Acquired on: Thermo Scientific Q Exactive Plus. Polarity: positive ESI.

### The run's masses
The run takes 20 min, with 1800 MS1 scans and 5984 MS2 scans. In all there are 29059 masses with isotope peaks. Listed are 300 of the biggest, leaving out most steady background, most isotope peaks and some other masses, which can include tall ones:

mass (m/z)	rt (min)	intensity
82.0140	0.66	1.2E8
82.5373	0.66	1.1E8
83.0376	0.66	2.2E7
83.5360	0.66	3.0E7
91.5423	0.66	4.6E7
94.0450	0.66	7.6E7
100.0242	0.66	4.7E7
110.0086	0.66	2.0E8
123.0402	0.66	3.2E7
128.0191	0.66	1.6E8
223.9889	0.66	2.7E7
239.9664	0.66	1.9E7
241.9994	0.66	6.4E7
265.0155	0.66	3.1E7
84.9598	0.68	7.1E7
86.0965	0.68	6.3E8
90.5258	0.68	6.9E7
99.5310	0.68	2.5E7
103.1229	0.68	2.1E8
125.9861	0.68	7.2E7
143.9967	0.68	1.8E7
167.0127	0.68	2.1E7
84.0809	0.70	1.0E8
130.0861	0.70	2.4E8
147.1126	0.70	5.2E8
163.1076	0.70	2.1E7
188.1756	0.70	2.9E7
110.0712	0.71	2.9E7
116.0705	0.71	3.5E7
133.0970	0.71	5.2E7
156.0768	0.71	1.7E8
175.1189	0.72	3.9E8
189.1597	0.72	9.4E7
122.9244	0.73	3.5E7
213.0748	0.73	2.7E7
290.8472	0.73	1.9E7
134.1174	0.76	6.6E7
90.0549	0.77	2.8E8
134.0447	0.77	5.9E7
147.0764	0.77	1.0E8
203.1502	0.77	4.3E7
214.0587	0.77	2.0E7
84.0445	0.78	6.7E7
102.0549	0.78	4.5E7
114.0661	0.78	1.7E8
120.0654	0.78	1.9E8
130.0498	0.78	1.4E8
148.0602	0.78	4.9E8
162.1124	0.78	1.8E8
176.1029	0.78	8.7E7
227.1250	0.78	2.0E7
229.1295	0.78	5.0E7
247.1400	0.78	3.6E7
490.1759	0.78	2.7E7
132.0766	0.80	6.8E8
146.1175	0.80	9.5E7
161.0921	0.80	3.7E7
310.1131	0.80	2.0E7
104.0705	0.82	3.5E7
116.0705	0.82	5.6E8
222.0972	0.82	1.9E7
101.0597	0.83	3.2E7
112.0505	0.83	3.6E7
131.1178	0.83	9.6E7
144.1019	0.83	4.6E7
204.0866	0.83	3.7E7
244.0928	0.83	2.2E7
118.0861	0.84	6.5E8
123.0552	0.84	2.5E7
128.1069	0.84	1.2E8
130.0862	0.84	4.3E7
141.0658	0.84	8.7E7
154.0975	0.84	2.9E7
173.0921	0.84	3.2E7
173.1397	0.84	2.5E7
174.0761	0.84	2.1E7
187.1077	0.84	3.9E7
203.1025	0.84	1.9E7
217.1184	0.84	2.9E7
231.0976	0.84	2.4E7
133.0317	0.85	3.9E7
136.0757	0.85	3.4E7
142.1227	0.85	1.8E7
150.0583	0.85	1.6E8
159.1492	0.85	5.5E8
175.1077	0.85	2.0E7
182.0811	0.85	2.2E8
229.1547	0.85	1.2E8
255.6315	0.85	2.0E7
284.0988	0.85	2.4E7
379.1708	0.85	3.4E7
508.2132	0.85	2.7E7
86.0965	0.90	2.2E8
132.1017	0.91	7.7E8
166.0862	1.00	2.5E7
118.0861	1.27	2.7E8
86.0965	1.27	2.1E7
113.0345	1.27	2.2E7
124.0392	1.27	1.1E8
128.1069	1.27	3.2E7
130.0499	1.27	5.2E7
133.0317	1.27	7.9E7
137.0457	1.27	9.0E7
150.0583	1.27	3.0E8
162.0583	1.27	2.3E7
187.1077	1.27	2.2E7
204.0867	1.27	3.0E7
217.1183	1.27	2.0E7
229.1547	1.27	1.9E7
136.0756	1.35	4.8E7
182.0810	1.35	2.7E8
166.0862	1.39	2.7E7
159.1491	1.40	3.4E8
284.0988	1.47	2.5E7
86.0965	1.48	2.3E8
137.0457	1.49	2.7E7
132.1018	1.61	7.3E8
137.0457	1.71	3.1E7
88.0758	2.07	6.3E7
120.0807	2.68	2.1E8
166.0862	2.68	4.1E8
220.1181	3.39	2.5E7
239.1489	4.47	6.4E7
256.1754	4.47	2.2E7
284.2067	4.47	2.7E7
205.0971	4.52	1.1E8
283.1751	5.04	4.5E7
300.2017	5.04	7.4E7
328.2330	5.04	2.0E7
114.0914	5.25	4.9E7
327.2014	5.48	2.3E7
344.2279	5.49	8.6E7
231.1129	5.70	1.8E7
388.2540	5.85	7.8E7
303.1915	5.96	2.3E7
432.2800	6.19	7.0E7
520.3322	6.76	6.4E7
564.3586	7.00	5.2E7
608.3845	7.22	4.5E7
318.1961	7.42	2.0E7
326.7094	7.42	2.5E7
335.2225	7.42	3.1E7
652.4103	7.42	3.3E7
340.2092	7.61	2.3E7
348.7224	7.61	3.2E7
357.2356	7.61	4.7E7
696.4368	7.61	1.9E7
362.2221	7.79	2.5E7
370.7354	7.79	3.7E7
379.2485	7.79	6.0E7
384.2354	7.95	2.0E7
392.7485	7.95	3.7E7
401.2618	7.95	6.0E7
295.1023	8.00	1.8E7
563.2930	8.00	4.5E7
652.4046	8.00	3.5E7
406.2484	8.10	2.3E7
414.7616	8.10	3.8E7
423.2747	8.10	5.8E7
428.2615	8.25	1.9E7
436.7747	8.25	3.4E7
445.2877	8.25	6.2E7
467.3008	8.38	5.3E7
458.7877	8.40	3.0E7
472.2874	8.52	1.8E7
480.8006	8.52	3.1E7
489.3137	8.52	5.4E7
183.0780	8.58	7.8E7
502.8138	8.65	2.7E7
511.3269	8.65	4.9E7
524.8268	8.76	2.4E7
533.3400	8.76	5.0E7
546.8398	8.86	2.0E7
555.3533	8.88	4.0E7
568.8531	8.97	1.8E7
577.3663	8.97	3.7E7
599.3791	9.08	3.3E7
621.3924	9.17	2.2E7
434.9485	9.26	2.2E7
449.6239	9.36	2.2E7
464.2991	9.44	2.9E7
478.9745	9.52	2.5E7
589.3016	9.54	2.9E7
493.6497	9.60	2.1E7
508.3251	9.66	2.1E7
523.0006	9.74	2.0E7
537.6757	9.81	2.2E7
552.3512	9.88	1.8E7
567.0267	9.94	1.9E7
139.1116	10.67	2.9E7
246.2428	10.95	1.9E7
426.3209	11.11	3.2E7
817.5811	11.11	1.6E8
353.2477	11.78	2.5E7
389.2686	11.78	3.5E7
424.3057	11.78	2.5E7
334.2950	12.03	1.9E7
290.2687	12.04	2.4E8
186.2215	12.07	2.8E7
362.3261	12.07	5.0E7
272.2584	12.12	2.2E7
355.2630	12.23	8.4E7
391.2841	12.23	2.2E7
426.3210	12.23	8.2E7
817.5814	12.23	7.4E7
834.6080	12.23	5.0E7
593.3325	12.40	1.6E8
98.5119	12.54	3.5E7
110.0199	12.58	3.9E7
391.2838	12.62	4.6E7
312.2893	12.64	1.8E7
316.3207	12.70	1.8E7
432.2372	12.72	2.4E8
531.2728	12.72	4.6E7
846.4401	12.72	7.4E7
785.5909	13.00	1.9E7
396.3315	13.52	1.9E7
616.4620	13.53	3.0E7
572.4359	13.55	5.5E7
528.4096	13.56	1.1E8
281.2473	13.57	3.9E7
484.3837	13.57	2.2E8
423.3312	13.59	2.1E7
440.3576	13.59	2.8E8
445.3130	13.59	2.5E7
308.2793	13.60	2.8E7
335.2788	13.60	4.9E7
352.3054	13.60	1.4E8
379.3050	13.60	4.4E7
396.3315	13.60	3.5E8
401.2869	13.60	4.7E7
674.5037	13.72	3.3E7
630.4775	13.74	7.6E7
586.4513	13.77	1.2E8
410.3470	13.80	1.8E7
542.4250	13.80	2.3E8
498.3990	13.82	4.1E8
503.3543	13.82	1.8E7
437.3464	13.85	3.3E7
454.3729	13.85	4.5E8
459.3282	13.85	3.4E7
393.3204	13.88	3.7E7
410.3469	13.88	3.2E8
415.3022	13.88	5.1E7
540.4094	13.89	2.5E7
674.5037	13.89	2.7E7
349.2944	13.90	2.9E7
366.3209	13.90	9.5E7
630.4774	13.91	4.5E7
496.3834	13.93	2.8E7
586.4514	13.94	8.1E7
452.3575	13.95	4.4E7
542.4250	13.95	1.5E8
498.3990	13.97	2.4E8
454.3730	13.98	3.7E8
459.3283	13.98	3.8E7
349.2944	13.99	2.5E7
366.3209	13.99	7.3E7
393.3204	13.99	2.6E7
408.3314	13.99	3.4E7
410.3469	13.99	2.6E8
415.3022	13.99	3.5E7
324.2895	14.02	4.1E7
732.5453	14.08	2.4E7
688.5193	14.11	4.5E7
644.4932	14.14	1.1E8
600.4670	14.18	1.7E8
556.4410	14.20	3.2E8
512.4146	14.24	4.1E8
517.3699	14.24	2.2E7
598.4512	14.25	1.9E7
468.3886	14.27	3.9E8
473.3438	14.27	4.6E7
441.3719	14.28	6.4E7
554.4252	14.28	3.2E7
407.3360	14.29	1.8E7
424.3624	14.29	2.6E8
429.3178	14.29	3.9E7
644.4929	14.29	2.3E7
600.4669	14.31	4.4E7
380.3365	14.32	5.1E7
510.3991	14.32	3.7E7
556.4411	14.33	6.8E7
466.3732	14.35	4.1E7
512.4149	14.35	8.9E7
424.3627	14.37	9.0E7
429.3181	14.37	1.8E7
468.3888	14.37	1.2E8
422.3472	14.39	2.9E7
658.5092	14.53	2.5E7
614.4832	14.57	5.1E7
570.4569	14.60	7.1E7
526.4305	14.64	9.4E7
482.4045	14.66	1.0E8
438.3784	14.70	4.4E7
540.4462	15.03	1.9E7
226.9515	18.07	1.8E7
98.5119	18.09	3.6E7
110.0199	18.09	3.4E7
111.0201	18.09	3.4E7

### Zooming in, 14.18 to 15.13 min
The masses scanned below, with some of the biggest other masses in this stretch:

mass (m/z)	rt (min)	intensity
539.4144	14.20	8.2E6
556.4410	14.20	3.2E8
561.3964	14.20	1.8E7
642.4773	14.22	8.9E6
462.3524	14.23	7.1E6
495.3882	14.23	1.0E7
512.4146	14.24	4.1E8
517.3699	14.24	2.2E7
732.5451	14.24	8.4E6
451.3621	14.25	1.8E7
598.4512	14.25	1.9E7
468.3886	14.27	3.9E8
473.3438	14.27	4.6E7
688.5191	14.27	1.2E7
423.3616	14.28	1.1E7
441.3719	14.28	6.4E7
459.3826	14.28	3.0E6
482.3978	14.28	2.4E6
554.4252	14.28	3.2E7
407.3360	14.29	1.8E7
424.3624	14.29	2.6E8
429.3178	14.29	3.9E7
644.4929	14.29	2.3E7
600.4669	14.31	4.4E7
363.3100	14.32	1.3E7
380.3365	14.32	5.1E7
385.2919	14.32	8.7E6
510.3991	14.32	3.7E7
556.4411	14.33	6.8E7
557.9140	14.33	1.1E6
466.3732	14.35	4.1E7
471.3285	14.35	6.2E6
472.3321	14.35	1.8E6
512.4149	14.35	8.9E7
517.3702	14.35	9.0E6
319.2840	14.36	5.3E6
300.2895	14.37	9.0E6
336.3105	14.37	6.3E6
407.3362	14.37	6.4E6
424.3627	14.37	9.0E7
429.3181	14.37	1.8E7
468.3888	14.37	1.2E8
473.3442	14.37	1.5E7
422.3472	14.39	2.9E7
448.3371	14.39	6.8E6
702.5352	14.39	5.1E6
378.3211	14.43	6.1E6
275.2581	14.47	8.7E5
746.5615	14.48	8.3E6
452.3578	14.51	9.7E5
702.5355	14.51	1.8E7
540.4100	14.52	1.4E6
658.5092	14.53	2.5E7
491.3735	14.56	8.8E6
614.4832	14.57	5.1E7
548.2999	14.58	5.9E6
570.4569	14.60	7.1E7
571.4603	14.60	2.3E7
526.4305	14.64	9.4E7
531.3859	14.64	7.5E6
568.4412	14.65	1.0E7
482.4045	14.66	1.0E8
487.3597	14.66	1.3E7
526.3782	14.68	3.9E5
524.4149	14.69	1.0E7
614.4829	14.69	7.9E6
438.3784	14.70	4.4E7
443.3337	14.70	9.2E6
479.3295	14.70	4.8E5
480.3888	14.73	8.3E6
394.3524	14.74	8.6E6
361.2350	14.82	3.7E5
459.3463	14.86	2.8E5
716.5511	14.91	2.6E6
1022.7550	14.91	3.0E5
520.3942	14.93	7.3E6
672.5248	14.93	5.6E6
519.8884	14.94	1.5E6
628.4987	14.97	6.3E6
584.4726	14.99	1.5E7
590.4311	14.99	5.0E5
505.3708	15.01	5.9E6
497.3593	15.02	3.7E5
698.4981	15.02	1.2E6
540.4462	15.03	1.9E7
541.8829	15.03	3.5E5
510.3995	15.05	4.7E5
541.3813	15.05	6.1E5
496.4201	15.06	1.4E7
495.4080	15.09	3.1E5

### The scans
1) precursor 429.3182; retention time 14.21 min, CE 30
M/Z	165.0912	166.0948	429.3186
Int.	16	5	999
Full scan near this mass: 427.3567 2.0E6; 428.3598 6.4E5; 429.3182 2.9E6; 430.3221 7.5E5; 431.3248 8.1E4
Likely formula C22H46O6 ([M+Na]+, ion C22H46NaO6+). This ion alone may not settle the call. Confidence 0.92.
Annotated peaks: 165.0912 C10H13O2+; 429.3186 C22H46NaO6+ precursor

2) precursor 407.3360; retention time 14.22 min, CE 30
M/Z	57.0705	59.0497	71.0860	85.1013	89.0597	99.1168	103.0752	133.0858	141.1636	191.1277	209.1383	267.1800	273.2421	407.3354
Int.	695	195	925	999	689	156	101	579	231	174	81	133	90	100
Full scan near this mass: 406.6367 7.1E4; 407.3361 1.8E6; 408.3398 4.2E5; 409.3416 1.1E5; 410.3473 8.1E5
Elutes with scan 1, and together they fit one molecule, C22H46O6, as [M+Na]+ there and [M+H]+ here. That would make the ion C22H47O6+.
Annotated peaks: 57.0705 C4H9+; 59.0497 C3H7O+; 71.0860 C5H11+; 85.1013 C6H13+; 99.1168 C7H15+; 103.0752 C5H11O2+; 141.1636 C10H21+; 191.1277 C9H19O4+; 209.1383 C9H21O5+ loss of C13H26O; 267.1800 C12H27O6+ loss of C10H20; 273.2421 C16H33O3+ loss of C6H14O3; 407.3354 C22H47O6+ precursor

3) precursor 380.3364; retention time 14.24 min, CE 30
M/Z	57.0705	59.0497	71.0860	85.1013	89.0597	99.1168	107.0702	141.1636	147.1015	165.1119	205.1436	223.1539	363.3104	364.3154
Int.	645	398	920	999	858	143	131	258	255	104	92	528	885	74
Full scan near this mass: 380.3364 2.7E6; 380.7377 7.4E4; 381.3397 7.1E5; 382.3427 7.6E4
Tentatively 2-[2-[2-[2-(5-methylundecoxy)ethoxy]ethoxy]ethoxy]ethanol, CCCCCCC(C)CCCCOCCOCCOCCOCCO or a related isomer (C20H42O5, [M+NH4]+). Confidence 0.51. Likely class: Organooxygen compounds.
Annotated peaks: 57.0705 C4H9+; 59.0497 C3H7O+; 71.0860 C5H11+; 85.1013 C6H13+; 99.1168 C7H15+; 107.0702 C4H11O3+; 141.1636 C10H21+; 147.1015 C7H15O3+; 165.1119 C7H17O4+; 205.1436 C10H21O4+; 223.1539 C10H23O5+ loss of C10H23N; 363.3104 C20H43O5+ loss of NH3

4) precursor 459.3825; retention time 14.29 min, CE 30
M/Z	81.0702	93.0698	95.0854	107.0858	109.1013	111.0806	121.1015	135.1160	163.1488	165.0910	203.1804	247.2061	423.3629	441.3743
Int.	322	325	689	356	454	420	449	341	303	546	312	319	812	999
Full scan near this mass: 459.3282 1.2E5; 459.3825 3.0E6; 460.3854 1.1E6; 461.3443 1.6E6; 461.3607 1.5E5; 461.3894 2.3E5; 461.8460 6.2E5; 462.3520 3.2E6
The ion is C30H51O3+. Confidence 0.99. Likely class: Prenol lipids.
Annotated peaks: 81.0702 C6H9+; 93.0698 C7H9+; 95.0854 C7H11+; 107.0858 C8H11+; 109.1013 C8H13+; 111.0806 C7H11O+; 121.1015 C9H13+; 135.1160 C10H15+; 163.1488 C12H19+; 165.0910 C10H13O2+; 203.1804 C15H23+; 247.2061 C17H27O+; 423.3629 C30H47O+ loss of 2 H2O; 441.3743 C30H49O2+ loss of H2O

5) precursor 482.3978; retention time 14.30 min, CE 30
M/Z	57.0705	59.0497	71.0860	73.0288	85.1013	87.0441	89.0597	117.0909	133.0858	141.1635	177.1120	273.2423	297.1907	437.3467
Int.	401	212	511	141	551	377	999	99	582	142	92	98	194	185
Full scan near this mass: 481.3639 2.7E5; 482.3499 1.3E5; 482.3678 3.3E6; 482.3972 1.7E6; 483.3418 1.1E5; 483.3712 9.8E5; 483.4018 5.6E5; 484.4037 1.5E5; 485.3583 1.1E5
Small ions: 141.1635 C10H21+, 117.0909 C6H13O2+, 89.0597 C4H9O2+, 87.0441 C4H7O2+, 85.1013 C6H13+, 73.0288 C3H5O2+, 71.0860 C5H11+, 59.0497 C3H7O+, 57.0705 C4H9+. Often a marker: 89.0597 (polyethylene glycol unit); isomers are possible. The spectrum may be mixed.

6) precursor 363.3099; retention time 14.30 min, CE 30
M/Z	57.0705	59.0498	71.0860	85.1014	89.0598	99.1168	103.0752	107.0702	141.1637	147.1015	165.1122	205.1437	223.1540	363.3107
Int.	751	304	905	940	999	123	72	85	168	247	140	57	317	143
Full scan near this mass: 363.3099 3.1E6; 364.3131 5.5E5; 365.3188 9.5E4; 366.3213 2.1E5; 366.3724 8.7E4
Appears at about the same time as scan 3, and the two masses fit one molecule, C20H42O5, as [M+NH4]+ there and [M+H]+ here. So this ion is probably C20H43O5+.
Annotated peaks: 57.0705 C4H9+; 59.0498 C3H7O+; 71.0860 C5H11+; 85.1014 C6H13+; 99.1168 C7H15+; 103.0752 C5H11O2+; 107.0702 C4H11O3+; 141.1637 C10H21+; 147.1015 C7H15O3+; 165.1122 C7H17O4+ loss of C13H26O; 205.1437 C10H21O4+ loss of C10H22O; 223.1540 C10H23O5+ loss of C10H20; 363.3107 C20H43O5+ precursor

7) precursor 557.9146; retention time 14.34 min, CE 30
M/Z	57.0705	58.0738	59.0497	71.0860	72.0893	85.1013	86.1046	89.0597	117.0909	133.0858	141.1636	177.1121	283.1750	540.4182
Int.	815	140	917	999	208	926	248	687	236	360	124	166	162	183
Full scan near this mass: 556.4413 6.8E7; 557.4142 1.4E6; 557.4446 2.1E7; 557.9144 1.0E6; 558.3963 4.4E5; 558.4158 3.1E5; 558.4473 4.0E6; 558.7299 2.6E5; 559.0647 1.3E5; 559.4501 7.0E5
Small ions: 141.1636 C10H21+, 117.0909 C6H13O2+, 89.0597 C4H9O2+, 85.1013 C6H13+, 71.0860 C5H11+, 59.0497 C3H7O+, 57.0705 C4H9+. Often a marker: 89.0597 (polyethylene glycol unit); isomers are possible. The spectrum may be mixed.

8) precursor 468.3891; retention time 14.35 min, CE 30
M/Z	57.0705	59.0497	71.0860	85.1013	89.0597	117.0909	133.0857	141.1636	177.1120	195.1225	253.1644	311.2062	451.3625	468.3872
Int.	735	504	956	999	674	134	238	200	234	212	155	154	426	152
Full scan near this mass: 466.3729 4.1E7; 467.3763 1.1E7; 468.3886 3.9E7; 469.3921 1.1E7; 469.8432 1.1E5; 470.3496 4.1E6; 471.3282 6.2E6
Tentatively Hexaethylene glycol monododecyl ether, CCCCCCCCCCCCOCCOCCOCCOCCOCCOCCO or a related isomer (C24H50O7, [M+NH4]+). Confidence 0.53.
Annotated peaks: 57.0705 C4H9+; 59.0497 C3H7O+; 71.0860 C5H11+; 85.1013 C6H13+; 117.0909 C6H13O2+; 141.1636 C10H21+; 195.1225 C8H19O5+; 253.1644 C11H25O6+; 311.2062 C14H31O7+ loss of C10H23N; 451.3625 C24H51O7+ loss of NH3; 468.3872 C24H54NO7+ precursor

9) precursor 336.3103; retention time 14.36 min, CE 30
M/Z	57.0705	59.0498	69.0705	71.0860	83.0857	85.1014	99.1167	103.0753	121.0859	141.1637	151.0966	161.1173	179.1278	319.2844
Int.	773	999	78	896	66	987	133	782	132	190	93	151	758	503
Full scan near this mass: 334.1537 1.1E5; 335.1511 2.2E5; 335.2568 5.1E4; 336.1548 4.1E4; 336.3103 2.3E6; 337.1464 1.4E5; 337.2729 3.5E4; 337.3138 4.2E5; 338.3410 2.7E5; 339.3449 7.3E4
Likely formula C18H38O4 ([M+NH4]+, ion C18H42NO4+). Confidence 0.93.
Annotated peaks: 57.0705 C4H9+; 59.0498 C3H7O+; 69.0705 C5H9+; 71.0860 C5H11+; 83.0857 C6H11+; 85.1014 C6H13+; 99.1167 C7H15+; 103.0753 C5H11O2+; 121.0859 C5H13O3+; 141.1637 C10H21+; 151.0966 C6H15O4+ loss of C12H27N; 161.1173 C8H17O3+; 179.1278 C8H19O4+ loss of C10H23N; 319.2844 C18H39O4+ loss of NH3

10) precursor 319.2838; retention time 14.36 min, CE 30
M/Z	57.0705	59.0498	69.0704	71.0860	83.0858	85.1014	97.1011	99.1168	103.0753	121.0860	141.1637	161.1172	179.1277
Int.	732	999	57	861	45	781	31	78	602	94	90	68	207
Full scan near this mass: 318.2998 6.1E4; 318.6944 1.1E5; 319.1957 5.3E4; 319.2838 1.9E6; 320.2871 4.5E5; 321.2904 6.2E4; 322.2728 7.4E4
Appears at about the same time as scan 9, and together they fit one molecule, C18H38O4, as [M+NH4]+ there and [M+H]+ here. That would make the ion C18H39O4+.
Annotated peaks: 57.0705 C4H9+; 59.0498 C3H7O+; 69.0704 C5H9+; 71.0860 C5H11+; 83.0858 C6H11+; 85.1014 C6H13+; 99.1168 C7H15+; 103.0753 C5H11O2+; 121.0860 C5H13O3+ loss of C13H26O; 141.1637 C10H21+ loss of C8H18O4; 161.1172 C8H17O3+ loss of C10H22O; 179.1277 C8H19O4+ loss of C10H20

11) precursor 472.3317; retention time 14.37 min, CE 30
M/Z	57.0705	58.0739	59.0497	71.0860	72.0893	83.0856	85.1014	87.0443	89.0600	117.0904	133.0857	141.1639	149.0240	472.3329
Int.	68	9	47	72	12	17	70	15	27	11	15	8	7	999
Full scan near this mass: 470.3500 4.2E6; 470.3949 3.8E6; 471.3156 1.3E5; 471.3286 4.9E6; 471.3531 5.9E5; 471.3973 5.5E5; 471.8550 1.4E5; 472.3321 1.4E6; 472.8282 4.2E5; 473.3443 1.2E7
Small ions: 141.1639 C10H21+, 89.0600 C4H9O2+, 87.0443 C4H7O2+, 85.1014 C6H13+, 83.0856 C6H11+, 71.0860 C5H11+, 59.0497 C3H7O+, 57.0705 C4H9+. Often a marker: 89.0600 (polyethylene glycol unit); isomers are possible.

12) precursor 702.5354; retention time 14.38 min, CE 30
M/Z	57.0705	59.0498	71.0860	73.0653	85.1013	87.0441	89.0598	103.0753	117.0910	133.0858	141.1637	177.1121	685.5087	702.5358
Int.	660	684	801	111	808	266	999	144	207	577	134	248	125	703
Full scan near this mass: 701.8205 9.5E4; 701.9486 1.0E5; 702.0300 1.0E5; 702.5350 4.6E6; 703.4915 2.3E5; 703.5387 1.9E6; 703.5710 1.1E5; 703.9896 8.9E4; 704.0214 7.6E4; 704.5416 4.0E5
Likely formula C35H72O12 ([M+NH4]+, ion C35H76NO12+). Confidence 0.91.
Annotated peaks: 57.0705 C4H9+; 59.0498 C3H7O+; 71.0860 C5H11+; 73.0653 C4H9O+; 85.1013 C6H13+; 87.0441 C4H7O2+; 89.0598 C4H9O2+; 103.0753 C5H11O2+; 117.0910 C6H13O2+; 141.1637 C10H21+; 177.1121 C8H17O4+; 685.5087 C35H73O12+ loss of NH3; 702.5358 C35H76NO12+ precursor

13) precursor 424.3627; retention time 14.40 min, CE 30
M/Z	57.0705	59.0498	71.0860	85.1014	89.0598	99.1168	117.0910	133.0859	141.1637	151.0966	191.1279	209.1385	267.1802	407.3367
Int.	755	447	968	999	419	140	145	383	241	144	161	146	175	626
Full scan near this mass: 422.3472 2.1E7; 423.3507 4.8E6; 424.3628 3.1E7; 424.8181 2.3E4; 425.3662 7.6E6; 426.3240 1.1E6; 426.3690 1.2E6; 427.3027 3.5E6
Likely formula C22H46O6 ([M+NH4]+, ion C22H50NO6+). Confidence 0.95.
Annotated peaks: 57.0705 C4H9+; 59.0498 C3H7O+; 71.0860 C5H11+; 85.1014 C6H13+; 99.1168 C7H15+; 117.0910 C6H13O2+; 141.1637 C10H21+; 151.0966 C6H15O4+; 191.1279 C9H19O4+; 209.1385 C9H21O5+; 267.1802 C12H27O6+ loss of C10H23N; 407.3367 C22H47O6+ loss of NH3

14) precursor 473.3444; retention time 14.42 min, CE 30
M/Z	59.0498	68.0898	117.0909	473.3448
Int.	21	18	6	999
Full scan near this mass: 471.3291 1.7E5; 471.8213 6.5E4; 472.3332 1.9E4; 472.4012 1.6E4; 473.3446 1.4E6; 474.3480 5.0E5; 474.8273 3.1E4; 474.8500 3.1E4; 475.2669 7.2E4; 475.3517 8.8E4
Appears at about the same time as scan 8, and the two masses fit one molecule, C24H50O7, as [M+NH4]+ there and [M+Na]+ here. The ion is then C24H50NaO7+.
Annotated peaks: 59.0498 C3H7O+; 117.0909 C6H13O2+; 473.3448 C24H50NaO7+ precursor

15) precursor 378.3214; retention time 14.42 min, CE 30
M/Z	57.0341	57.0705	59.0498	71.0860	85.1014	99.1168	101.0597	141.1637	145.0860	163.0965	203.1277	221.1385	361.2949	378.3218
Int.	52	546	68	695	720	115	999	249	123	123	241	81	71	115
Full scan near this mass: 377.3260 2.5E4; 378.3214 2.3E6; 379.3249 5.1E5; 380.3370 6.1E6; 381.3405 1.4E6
Likely formula C20H40O5 ([M+NH4]+, ion C20H44NO5+). Confidence 0.96.
Annotated peaks: 57.0341 C3H5O+; 57.0705 C4H9+; 59.0498 C3H7O+; 71.0860 C5H11+; 85.1014 C6H13+; 99.1168 C7H15+; 101.0597 C5H9O2+; 141.1637 C10H21+; 145.0860 C7H13O3+; 163.0965 C7H15O4+; 203.1277 C10H19O4+; 361.2949 C20H41O5+ loss of NH3; 378.3218 C20H44NO5+ precursor

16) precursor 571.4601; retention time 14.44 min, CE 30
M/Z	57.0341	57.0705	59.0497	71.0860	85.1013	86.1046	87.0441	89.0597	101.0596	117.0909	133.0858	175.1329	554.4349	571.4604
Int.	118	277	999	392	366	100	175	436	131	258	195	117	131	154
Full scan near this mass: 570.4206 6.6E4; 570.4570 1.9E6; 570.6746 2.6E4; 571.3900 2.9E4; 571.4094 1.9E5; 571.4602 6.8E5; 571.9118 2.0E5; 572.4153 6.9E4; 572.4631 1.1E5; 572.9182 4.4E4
Likely formula C29H60O9 ([M+NH4]+, ion C29H64NO9+). What was isolated is the M+1 isotope of that ion. Confidence 0.90.

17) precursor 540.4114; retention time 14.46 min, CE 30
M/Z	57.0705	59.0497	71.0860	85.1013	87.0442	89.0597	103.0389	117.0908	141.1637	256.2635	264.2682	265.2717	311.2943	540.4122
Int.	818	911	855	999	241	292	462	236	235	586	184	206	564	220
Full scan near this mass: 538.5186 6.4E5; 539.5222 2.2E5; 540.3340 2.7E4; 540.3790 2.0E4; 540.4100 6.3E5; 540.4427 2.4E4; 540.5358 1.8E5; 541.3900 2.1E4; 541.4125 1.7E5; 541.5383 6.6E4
Tentative composition C27H58NO9+. Confidence 0.54.
Annotated peaks: 57.0705 C4H9+; 59.0497 C3H7O+; 71.0860 C5H11+; 85.1013 C6H13+; 87.0442 C4H7O2+; 89.0597 C4H9O2+; 103.0389 C4H7O3+; 117.0908 C6H13O2+; 141.1637 C10H21+; 256.2635 C16H34NO+; 264.2682 C18H34N+; 540.4122 C27H58NO9+ precursor

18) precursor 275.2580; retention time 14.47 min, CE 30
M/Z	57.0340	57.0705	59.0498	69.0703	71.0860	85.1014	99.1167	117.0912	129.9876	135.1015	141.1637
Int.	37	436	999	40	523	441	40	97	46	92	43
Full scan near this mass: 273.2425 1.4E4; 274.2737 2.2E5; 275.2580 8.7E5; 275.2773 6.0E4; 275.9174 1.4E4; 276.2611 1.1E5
Likely formula C16H34O3 ([M+H]+, ion C16H35O3+). Confidence 0.98.
Chance of each structure for C16H34O3 [M+H]+: 1-(1-decoxypropan-2-yloxy)propan-2-ol, CCCCCCCCCCOCC(C)OCC(C)O (11%); CC(C)CCCC(C)CCOCC(C)OCC(C)O (in silico) (8%); not listed (81%)
Annotated peaks: 57.0705 C4H9+; 59.0498 C3H7O+; 69.0703 C5H9+; 71.0860 C5H11+; 85.1014 C6H13+ loss of C10H22O3; 99.1167 C7H15+ loss of C9H20O3; 117.0912 C6H13O2+ loss of C10H22O; 135.1015 C6H15O3+ loss of C10H20; 141.1637 C10H21+ loss of C6H14O3

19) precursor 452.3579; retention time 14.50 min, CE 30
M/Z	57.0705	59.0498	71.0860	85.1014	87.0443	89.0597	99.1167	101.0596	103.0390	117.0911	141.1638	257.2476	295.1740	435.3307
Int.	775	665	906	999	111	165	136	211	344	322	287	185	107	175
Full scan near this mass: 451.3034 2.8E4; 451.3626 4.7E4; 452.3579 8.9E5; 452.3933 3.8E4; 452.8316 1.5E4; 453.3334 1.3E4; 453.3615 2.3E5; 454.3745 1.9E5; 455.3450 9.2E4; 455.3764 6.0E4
Likely formula C23H46O7 ([M+NH4]+, ion C23H50NO7+). Confidence 0.91.
Annotated peaks: 57.0705 C4H9+; 59.0498 C3H7O+; 71.0860 C5H11+; 85.1014 C6H13+; 87.0443 C4H7O2+; 89.0597 C4H9O2+; 99.1167 C7H15+; 101.0596 C5H9O2+; 103.0390 C4H7O3+; 117.0911 C6H13O2+; 141.1638 C10H21+; 257.2476 C16H33O2+ loss of C7H17NO5; 295.1740 C13H27O7+ loss of C10H23N; 435.3307 C23H47O7+ loss of NH3

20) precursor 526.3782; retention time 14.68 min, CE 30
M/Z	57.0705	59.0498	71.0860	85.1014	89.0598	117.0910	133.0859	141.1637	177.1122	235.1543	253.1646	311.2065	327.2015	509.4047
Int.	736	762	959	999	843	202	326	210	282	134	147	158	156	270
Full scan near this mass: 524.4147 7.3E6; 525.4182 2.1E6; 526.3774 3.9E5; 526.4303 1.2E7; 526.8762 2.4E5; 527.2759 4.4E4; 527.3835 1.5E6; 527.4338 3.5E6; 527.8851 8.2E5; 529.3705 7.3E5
Small ions: 141.1637 C10H21+, 117.0910 C6H13O2+, 89.0598 C4H9O2+, 85.1014 C6H13+, 71.0860 C5H11+, 59.0498 C3H7O+, 57.0705 C4H9+. Often a marker: 89.0598 (polyethylene glycol unit); isomers are possible. The spectrum may be mixed.

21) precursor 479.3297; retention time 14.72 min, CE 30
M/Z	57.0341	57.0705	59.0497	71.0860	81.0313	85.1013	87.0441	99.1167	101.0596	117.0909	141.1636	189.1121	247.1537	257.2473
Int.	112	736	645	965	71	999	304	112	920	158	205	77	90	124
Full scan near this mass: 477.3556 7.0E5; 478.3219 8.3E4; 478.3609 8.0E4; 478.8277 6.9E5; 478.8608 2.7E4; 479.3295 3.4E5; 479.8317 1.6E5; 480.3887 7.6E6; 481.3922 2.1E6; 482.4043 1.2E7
Small ions: 141.1636 C10H21+, 117.0909 C6H13O2+, 101.0596 C5H9O2+, 99.1167 C7H15+, 87.0441 C4H7O2+, 85.1013 C6H13+, 71.0860 C5H11+, 59.0497 C3H7O+, 57.0705 C4H9+, 57.0341 C3H5O+. The spectrum may be mixed.

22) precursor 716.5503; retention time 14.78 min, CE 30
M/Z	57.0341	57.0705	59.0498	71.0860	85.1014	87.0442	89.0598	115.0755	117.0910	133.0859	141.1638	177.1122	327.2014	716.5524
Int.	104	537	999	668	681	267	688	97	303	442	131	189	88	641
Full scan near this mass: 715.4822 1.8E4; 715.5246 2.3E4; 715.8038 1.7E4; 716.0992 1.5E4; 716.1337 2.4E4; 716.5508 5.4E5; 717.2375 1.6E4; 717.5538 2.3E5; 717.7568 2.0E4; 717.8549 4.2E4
Likely formula C36H74O12 ([M+NH4]+, ion C36H78NO12+). Confidence 0.83.
Chance of each structure for C36H74O12 [M+NH4]+: CCCCCCCCCCOCC(C)OCC(C)OCC(C)OCC(C)OCCOCCOCCOCCOCCOCCOCCO (in silico) (16%); not listed (84%)
Annotated peaks: 57.0341 C3H5O+; 57.0705 C4H9+; 59.0498 C3H7O+; 71.0860 C5H11+; 85.1014 C6H13+; 87.0442 C4H7O2+; 89.0598 C4H9O2+; 115.0755 C6H11O2+; 117.0910 C6H13O2+; 141.1638 C10H21+; 177.1122 C8H17O4+; 327.2014 C14H31O8+; 716.5524 C36H78NO12+ precursor

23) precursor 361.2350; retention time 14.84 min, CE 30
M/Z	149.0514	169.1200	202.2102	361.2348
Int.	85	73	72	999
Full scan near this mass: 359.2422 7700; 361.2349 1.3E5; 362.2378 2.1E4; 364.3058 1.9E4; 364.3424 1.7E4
Tentative composition C20H34NaO4+.

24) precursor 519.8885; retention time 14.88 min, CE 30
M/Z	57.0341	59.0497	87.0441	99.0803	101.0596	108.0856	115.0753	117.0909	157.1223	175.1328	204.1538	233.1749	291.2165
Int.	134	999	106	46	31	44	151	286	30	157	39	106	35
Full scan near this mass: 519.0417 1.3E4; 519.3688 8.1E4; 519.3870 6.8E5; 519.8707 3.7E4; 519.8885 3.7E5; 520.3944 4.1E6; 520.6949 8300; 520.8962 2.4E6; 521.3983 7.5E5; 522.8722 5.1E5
Small ions: 117.0909 C6H13O2+, 115.0753 C6H11O2+, 87.0441 C4H7O2+, 59.0497 C3H7O+, 57.0341 C3H5O+. The spectrum may be mixed.

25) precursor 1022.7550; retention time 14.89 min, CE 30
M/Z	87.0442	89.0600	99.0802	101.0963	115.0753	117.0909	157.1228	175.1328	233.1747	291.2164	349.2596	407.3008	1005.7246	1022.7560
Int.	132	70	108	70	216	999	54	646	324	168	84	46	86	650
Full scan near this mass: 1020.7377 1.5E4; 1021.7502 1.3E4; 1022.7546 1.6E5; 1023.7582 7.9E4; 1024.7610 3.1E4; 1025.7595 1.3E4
Tentatively CC(O)COC(C)COC(C)COC(C)COC(C)COC(C)COC(C)COC(C)COC(C)COC(C)COC(C)COC(C)COC(C)COC(C)COC(C)COC(C)COC(C)CO (C51H104O18, [M+NH4]+). Confidence 0.59.
Chance of each structure for C51H104O18 [M+NH4]+: CC(O)COC(C)COC(C)COC(C)COC(C)COC(C)COC(C)COC(C)COC(C)COC(C)COC(C)COC(C)COC(C)COC(C)COC(C)COC(C)COC(C)CO (59%); not listed (41%)
Annotated peaks: 87.0442 C4H7O2+; 89.0600 C4H9O2+; 99.0802 C6H11O+; 101.0963 C6H13O+; 115.0753 C6H11O2+; 117.0909 C6H13O2+; 157.1228 C9H17O2+; 175.1328 C9H19O3+; 233.1747 C12H25O4+; 291.2164 C15H31O5+; 349.2596 C18H37O6+; 407.3008 C21H43O7+; 1022.7560 C51H108NO18+ precursor

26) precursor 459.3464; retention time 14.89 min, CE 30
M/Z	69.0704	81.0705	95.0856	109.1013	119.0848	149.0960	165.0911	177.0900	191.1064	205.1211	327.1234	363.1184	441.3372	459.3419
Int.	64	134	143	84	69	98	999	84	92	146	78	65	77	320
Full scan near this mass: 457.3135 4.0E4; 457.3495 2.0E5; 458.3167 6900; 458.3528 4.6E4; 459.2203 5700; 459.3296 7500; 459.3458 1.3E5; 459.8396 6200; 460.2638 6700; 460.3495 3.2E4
Likely formula C29H46O4 ([M+H]+, ion C29H47O4+). Confidence 0.84. Likely class: Prenol lipids.
Chance of each structure for C29H46O4 [M+H]+: CC(=CCCC(C)CCCC(C)CCCC1(C)CCc2c(C)c(O)c(C)c(C)c2O1)C(=O)O (in silico) (9%); Cc1c(C)c2c(c(C=O)c1O)CCC(C)(C(=O)CCC(C)CCCC(C)CCCC(C)C)O2 (7%); Cc1c(C)c2c(c(C)c1OCCCCC(=O)O)CCC(C)(C=CCC(C)CCCC(C)C)O2 (4%); not listed (80%)
Annotated peaks: 69.0704 C5H9+; 81.0705 C6H9+; 95.0856 C7H11+; 109.1013 C8H13+; 119.0848 C9H11+; 149.0960 C10H13O+; 165.0911 C10H13O2+; 191.1064 C12H15O2+; 441.3372 C29H45O3+ loss of H2O; 459.3419 C29H47O4+ precursor

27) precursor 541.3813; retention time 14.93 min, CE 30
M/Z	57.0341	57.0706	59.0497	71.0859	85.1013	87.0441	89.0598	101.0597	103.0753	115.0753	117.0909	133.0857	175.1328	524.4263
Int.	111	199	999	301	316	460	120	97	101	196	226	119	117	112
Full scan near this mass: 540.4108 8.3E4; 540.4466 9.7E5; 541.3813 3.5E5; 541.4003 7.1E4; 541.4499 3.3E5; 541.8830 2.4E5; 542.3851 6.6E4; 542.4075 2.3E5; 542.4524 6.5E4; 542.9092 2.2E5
Small ions: 117.0909 C6H13O2+, 115.0753 C6H11O2+, 103.0753 C5H11O2+, 101.0597 C5H9O2+, 89.0598 C4H9O2+, 87.0441 C4H7O2+, 85.1013 C6H13+, 71.0859 C5H11+, 59.0497 C3H7O+, 57.0706 C4H9+, 57.0341 C3H5O+. The spectrum may be mixed.

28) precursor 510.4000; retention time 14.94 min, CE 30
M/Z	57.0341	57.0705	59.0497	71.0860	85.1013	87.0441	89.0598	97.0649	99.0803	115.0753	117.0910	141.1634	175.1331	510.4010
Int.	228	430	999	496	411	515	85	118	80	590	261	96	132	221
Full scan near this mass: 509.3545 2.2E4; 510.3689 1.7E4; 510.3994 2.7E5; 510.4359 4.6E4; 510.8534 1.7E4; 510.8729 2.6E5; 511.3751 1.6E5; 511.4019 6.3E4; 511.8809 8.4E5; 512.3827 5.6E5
Likely formula C26H52O8 ([M+NH4]+, ion C26H56NO8+). Confidence 0.73. The spectrum may be mixed.
Annotated peaks: 57.0341 C3H5O+; 57.0705 C4H9+; 59.0497 C3H7O+; 71.0860 C5H11+; 85.1013 C6H13+; 87.0441 C4H7O2+; 89.0598 C4H9O2+; 97.0649 C6H9O+; 99.0803 C6H11O+; 115.0753 C6H11O2+; 117.0910 C6H13O2+; 141.1634 C10H21+; 175.1331 C9H19O3+; 510.4010 C26H56NO8+ precursor

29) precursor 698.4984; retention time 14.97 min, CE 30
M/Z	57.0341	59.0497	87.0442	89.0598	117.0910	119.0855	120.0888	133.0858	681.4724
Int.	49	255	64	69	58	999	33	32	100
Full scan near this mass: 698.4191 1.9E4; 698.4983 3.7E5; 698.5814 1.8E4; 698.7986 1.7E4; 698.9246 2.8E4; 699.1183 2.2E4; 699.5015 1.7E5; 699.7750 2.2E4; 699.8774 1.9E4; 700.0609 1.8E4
Tentative composition C42H68NO7+. This scan alone may not settle the call. Confidence 0.71.
Chance of each structure for C42H64O7 [M+NH4]+: CCCCCCCCCCCCCCCCCC(=O)OCC(O)C1OC(c2ccc(C)c(C)c2)OC2COC(c3ccc(C)c(C)c3)OC21 (21%); not listed (79%)
Annotated peaks: 57.0341 C3H5O+; 59.0497 C3H7O+; 87.0442 C4H7O2+; 117.0910 C6H13O2+; 119.0855 C9H11+; 681.4724 C42H65O7+ loss of NH3

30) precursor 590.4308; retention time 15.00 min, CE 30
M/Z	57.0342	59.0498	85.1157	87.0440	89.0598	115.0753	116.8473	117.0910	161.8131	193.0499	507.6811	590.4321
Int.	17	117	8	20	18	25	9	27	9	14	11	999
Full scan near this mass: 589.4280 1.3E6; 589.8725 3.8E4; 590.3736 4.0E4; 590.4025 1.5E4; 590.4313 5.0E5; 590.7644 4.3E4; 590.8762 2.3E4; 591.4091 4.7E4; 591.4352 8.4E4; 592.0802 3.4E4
Ranked ion formulas (unconfirmed): C37H56N3O3+ 0.19. Small ions: 117.0910 C6H13O2+, 115.0753 C6H11O2+, 89.0598 C4H9O2+, 87.0440 C4H7O2+, 59.0498 C3H7O+, 57.0342 C3H5O+. Often a marker: 89.0598 (polyethylene glycol unit); isomers are possible.

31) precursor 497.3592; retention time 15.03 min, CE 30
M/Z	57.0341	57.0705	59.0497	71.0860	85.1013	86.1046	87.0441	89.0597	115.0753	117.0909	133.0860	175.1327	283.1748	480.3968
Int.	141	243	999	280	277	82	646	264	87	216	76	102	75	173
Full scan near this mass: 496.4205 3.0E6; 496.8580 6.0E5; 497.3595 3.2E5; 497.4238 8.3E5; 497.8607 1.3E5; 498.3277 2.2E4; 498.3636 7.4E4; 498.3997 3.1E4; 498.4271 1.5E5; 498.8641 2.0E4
Ranked ion formulas (unconfirmed): C25H54O7P+ 0.42; C30H50NaO4+ 0.19; C27H49N2O6+ 0.16. Small ions: 117.0909 C6H13O2+, 115.0753 C6H11O2+, 89.0597 C4H9O2+, 87.0441 C4H7O2+, 85.1013 C6H13+, 71.0860 C5H11+, 59.0497 C3H7O+, 57.0705 C4H9+, 57.0341 C3H5O+. Often a marker: 89.0597 (polyethylene glycol unit); isomers are possible. The spectrum may be mixed.

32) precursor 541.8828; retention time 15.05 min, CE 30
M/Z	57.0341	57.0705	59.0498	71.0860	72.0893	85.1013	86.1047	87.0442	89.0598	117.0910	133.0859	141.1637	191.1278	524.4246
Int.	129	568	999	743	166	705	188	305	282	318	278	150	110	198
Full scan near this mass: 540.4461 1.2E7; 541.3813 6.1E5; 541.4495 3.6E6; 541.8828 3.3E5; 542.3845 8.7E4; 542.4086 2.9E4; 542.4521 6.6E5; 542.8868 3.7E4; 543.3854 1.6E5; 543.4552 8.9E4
Small ions: 141.1637 C10H21+, 117.0910 C6H13O2+, 89.0598 C4H9O2+, 87.0442 C4H7O2+, 85.1013 C6H13+, 71.0860 C5H11+, 59.0498 C3H7O+, 57.0705 C4H9+, 57.0341 C3H5O+. Often a marker: 89.0598 (polyethylene glycol unit); isomers are possible. The spectrum may be mixed.

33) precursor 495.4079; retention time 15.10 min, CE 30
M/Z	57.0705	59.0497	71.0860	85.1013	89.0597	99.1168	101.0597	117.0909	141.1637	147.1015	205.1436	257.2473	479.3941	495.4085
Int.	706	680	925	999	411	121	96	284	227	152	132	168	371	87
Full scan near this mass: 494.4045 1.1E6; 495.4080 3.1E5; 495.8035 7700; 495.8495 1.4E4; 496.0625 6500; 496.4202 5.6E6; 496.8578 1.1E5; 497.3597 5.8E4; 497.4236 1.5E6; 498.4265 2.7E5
Likely formula C26H52O7 ([M+NH4]+, ion C26H56NO7+). What was isolated is the M+1 isotope of that ion. Confidence 0.72.

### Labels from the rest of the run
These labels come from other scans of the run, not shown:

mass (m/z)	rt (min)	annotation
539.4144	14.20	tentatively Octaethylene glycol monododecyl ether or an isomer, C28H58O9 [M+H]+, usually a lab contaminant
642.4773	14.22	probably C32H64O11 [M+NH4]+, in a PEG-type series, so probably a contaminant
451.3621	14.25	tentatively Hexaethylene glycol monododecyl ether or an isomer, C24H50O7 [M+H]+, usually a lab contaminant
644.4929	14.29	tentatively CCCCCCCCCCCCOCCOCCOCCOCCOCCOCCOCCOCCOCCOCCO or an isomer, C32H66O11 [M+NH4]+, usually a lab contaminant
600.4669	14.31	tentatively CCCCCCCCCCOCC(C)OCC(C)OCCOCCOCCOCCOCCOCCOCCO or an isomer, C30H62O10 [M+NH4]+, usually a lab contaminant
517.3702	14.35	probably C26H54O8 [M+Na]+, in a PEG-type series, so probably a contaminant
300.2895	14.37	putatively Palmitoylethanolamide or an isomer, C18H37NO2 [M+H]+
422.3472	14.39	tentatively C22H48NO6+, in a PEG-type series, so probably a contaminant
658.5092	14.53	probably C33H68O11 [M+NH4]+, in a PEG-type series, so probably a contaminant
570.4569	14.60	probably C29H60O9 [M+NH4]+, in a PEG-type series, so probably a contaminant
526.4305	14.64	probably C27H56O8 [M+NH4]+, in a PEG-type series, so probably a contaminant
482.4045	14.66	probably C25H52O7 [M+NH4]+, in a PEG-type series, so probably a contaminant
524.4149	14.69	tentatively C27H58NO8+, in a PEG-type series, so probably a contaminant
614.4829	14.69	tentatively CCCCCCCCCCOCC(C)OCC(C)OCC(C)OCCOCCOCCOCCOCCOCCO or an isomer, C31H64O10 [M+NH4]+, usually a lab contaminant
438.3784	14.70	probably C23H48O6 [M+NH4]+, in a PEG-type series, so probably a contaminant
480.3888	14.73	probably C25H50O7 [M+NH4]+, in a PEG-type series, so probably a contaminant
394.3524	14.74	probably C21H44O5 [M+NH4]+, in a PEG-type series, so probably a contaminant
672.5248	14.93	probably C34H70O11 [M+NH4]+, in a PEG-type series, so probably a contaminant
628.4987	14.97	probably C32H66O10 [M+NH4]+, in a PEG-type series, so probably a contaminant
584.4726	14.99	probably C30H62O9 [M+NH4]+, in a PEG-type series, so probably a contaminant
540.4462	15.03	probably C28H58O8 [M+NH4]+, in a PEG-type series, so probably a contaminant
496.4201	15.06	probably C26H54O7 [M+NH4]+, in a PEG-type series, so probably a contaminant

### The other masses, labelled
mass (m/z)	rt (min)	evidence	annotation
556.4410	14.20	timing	probably [M+NH4]+ of the molecule that gives 539.4144 (tentatively Octaethylene glycol monododecyl ether or an isomer), usually a lab contaminant
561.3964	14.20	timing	probably [M+Na]+ of the molecule that gives 539.4144 (tentatively Octaethylene glycol monododecyl ether or an isomer), usually a lab contaminant
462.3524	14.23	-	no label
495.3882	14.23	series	likely an ethoxylated polymer, one of a series with steps of C2H4O
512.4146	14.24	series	likely an ethoxylated polymer, one of a series with steps of C2H4O
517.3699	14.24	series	likely an ethoxylated polymer, one of a series with steps of C2H4O
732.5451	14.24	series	likely an ethoxylated polymer, one of a series with steps of C2H4O
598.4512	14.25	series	likely an ethoxylated polymer, one of a series with steps of C2H4O
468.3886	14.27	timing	probably [M+NH4]+ of the molecule that gives 451.3621 (tentatively Hexaethylene glycol monododecyl ether or an isomer), usually a lab contaminant
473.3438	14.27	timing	probably [M+Na]+ of the molecule that gives 451.3621 (tentatively Hexaethylene glycol monododecyl ether or an isomer), usually a lab contaminant
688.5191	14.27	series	likely an ethoxylated polymer, one of a series with steps of C2H4O
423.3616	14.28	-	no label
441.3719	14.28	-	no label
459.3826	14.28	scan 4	C30H51O3+
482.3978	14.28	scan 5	no label
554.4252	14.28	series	likely an ethoxylated polymer, one of a series with steps of C2H4O
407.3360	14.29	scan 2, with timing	probably [M+H]+ of the molecule that gives 429.3178 (C22H46O6), in a PEG-type series, so probably a contaminant
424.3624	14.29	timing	probably [M+NH4]+ of the molecule that gives 429.3178 (C22H46O6), in a PEG-type series, so probably a contaminant
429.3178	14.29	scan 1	probably C22H46O6 [M+Na]+, in a PEG-type series, so probably a contaminant
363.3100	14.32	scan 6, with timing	probably [M+H]+ of the molecule that gives 380.3365 (C20H42O5), usually a lab contaminant
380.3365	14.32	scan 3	tentatively 2-[2-[2-[2-(5-methylundecoxy)ethoxy]ethoxy]ethoxy]ethanol or an isomer, C20H42O5 [M+NH4]+, usually a lab contaminant
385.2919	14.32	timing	probably [M+Na]+ of the molecule that gives 380.3365 (C20H42O5), usually a lab contaminant
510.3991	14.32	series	likely an ethoxylated polymer, one of a series with steps of C2H4O
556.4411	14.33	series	likely an ethoxylated polymer, one of a series with steps of C2H4O
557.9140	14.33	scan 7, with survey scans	probably an isotope peak of 557.4131
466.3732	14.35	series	likely an ethoxylated polymer, one of a series with steps of C2H4O
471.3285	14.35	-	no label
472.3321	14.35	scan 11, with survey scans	probably an isotope peak of 471.3285
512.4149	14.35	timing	probably [M+NH4]+ of the molecule that gives 517.3702 (C26H54O8), in a PEG-type series, so probably a contaminant
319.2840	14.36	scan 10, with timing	probably [M+H]+ of the molecule that gives 336.3105 (C18H38O4), in a PEG-type series, so probably a contaminant
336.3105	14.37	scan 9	probably C18H38O4 [M+NH4]+, in a PEG-type series, so probably a contaminant
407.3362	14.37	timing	probably [M+H]+ of the molecule that gives 424.3627 (C22H46O6), in a PEG-type series, so probably a contaminant
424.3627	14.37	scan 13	probably C22H46O6 [M+NH4]+, in a PEG-type series, so probably a contaminant
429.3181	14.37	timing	probably [M+Na]+ of the molecule that gives 424.3627 (C22H46O6), in a PEG-type series, so probably a contaminant
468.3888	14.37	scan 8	tentatively Hexaethylene glycol monododecyl ether or an isomer, C24H50O7 [M+NH4]+, usually a lab contaminant
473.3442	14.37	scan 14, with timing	probably [M+Na]+ of the molecule that gives 468.3888 (tentatively Hexaethylene glycol monododecyl ether or an isomer), usually a lab contaminant
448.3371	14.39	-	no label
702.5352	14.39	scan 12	probably C35H72O12 [M+NH4]+, in a PEG-type series, so probably a contaminant
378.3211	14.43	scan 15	probably C20H40O5 [M+NH4]+, in a PEG-type series, so probably a contaminant
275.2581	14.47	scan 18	probably C16H34O3 [M+H]+
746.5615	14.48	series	likely an ethoxylated polymer, one of a series with steps of C2H4O
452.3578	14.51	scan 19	probably C23H46O7 [M+NH4]+
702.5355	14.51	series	likely an ethoxylated polymer, one of a series with steps of C2H4O
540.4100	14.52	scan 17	tentatively C27H58NO9+
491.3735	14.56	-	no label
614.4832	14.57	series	likely an ethoxylated polymer, one of a series with steps of C2H4O
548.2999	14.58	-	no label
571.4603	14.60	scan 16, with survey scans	probably an isotope peak of 570.4569
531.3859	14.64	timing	probably [M+Na]+ of the molecule that gives 526.4305 (C27H56O8), in a PEG-type series, so probably a contaminant
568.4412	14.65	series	likely an ethoxylated polymer, one of a series with steps of C2H4O
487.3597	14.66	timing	probably [M+Na]+ of the molecule that gives 482.4045 (C25H52O7), in a PEG-type series, so probably a contaminant
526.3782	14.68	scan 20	no label
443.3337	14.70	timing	probably [M+Na]+ of the molecule that gives 438.3784 (C23H48O6), in a PEG-type series, so probably a contaminant
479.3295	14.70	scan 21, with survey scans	probably an isotope peak of 478.8277
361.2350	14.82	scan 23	tentatively C20H34NaO4+
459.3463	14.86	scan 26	probably C29H46O4 [M+H]+
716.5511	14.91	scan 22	probably C36H74O12 [M+NH4]+
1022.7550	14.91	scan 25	tentatively CC(O)COC(C)COC(C)COC(C)COC(C)COC(C)COC(C)COC(C)COC(C)COC(C)COC(C)COC(C)COC(C)COC(C)COC(C)COC(C)COC(C)CO, C51H104O18 [M+NH4]+, usually a lab contaminant
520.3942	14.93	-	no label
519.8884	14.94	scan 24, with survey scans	probably an isotope peak of 519.3867
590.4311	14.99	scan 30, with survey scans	probably an isotope peak of 589.4280
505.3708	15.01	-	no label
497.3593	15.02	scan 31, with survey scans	probably an isotope peak of 496.8577
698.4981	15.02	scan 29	tentatively C42H68NO7+
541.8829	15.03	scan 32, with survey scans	probably an isotope peak of 541.3813
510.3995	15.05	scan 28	probably C26H52O8 [M+NH4]+ (the spectrum may be mixed)
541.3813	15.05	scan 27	no label
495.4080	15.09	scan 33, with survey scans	probably an isotope peak of 494.4046

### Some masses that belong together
- At 14.20 min, 3 masses probably come from one molecule, tentatively Octaethylene glycol monododecyl ether or an isomer (C28H58O9), usually a lab contaminant: 539.4144 [M+H]+, 561.3964 [M+Na]+ and 556.4410 [M+NH4]+.
- At 14.25 min, 3 masses probably come from one molecule, tentatively Hexaethylene glycol monododecyl ether or an isomer (C24H50O7), usually a lab contaminant: 451.3621 [M+H]+, 473.3438 [M+Na]+ and 468.3886 [M+NH4]+.
- At 14.29 min, 3 masses probably come from one molecule, C22H46O6, in a PEG-type series, so probably a contaminant: 429.3178 [M+Na]+, 407.3360 [M+H]+ and 424.3624 [M+NH4]+.
- At 14.32 min, 3 masses probably come from one molecule, tentatively 2-[2-[2-[2-(5-methylundecoxy)ethoxy]ethoxy]ethoxy]ethanol or an isomer (C20H42O5), usually a lab contaminant: 380.3365 [M+NH4]+, 363.3100 [M+H]+ and 385.2919 [M+Na]+.
- At 14.35 min, 2 masses probably come from one molecule, C26H54O8, in a PEG-type series, so probably a contaminant: 517.3702 [M+Na]+ and 512.4149 [M+NH4]+.
- At 14.37 min, 2 masses probably come from one molecule, tentatively Hexaethylene glycol monododecyl ether or an isomer (C24H50O7), usually a lab contaminant: 468.3888 [M+NH4]+ and 473.3442 [M+Na]+.
- At 14.37 min, 3 masses probably come from one molecule, C22H46O6, in a PEG-type series, so probably a contaminant: 424.3627 [M+NH4]+, 407.3362 [M+H]+ and 429.3181 [M+Na]+.
- At 14.37 min, 2 masses probably come from one molecule, C18H38O4, in a PEG-type series, so probably a contaminant: 336.3105 [M+NH4]+ and 319.2840 [M+H]+.
- At 14.64 min, 2 masses probably come from one molecule, C27H56O8, in a PEG-type series, so probably a contaminant: 526.4305 [M+NH4]+ and 531.3859 [M+Na]+.
- At 14.66 min, 2 masses probably come from one molecule, C25H52O7, in a PEG-type series, so probably a contaminant: 482.4045 [M+NH4]+ and 487.3597 [M+Na]+.
- At 14.70 min, 2 masses probably come from one molecule, C23H48O6, in a PEG-type series, so probably a contaminant: 438.3784 [M+NH4]+ and 443.3337 [M+Na]+.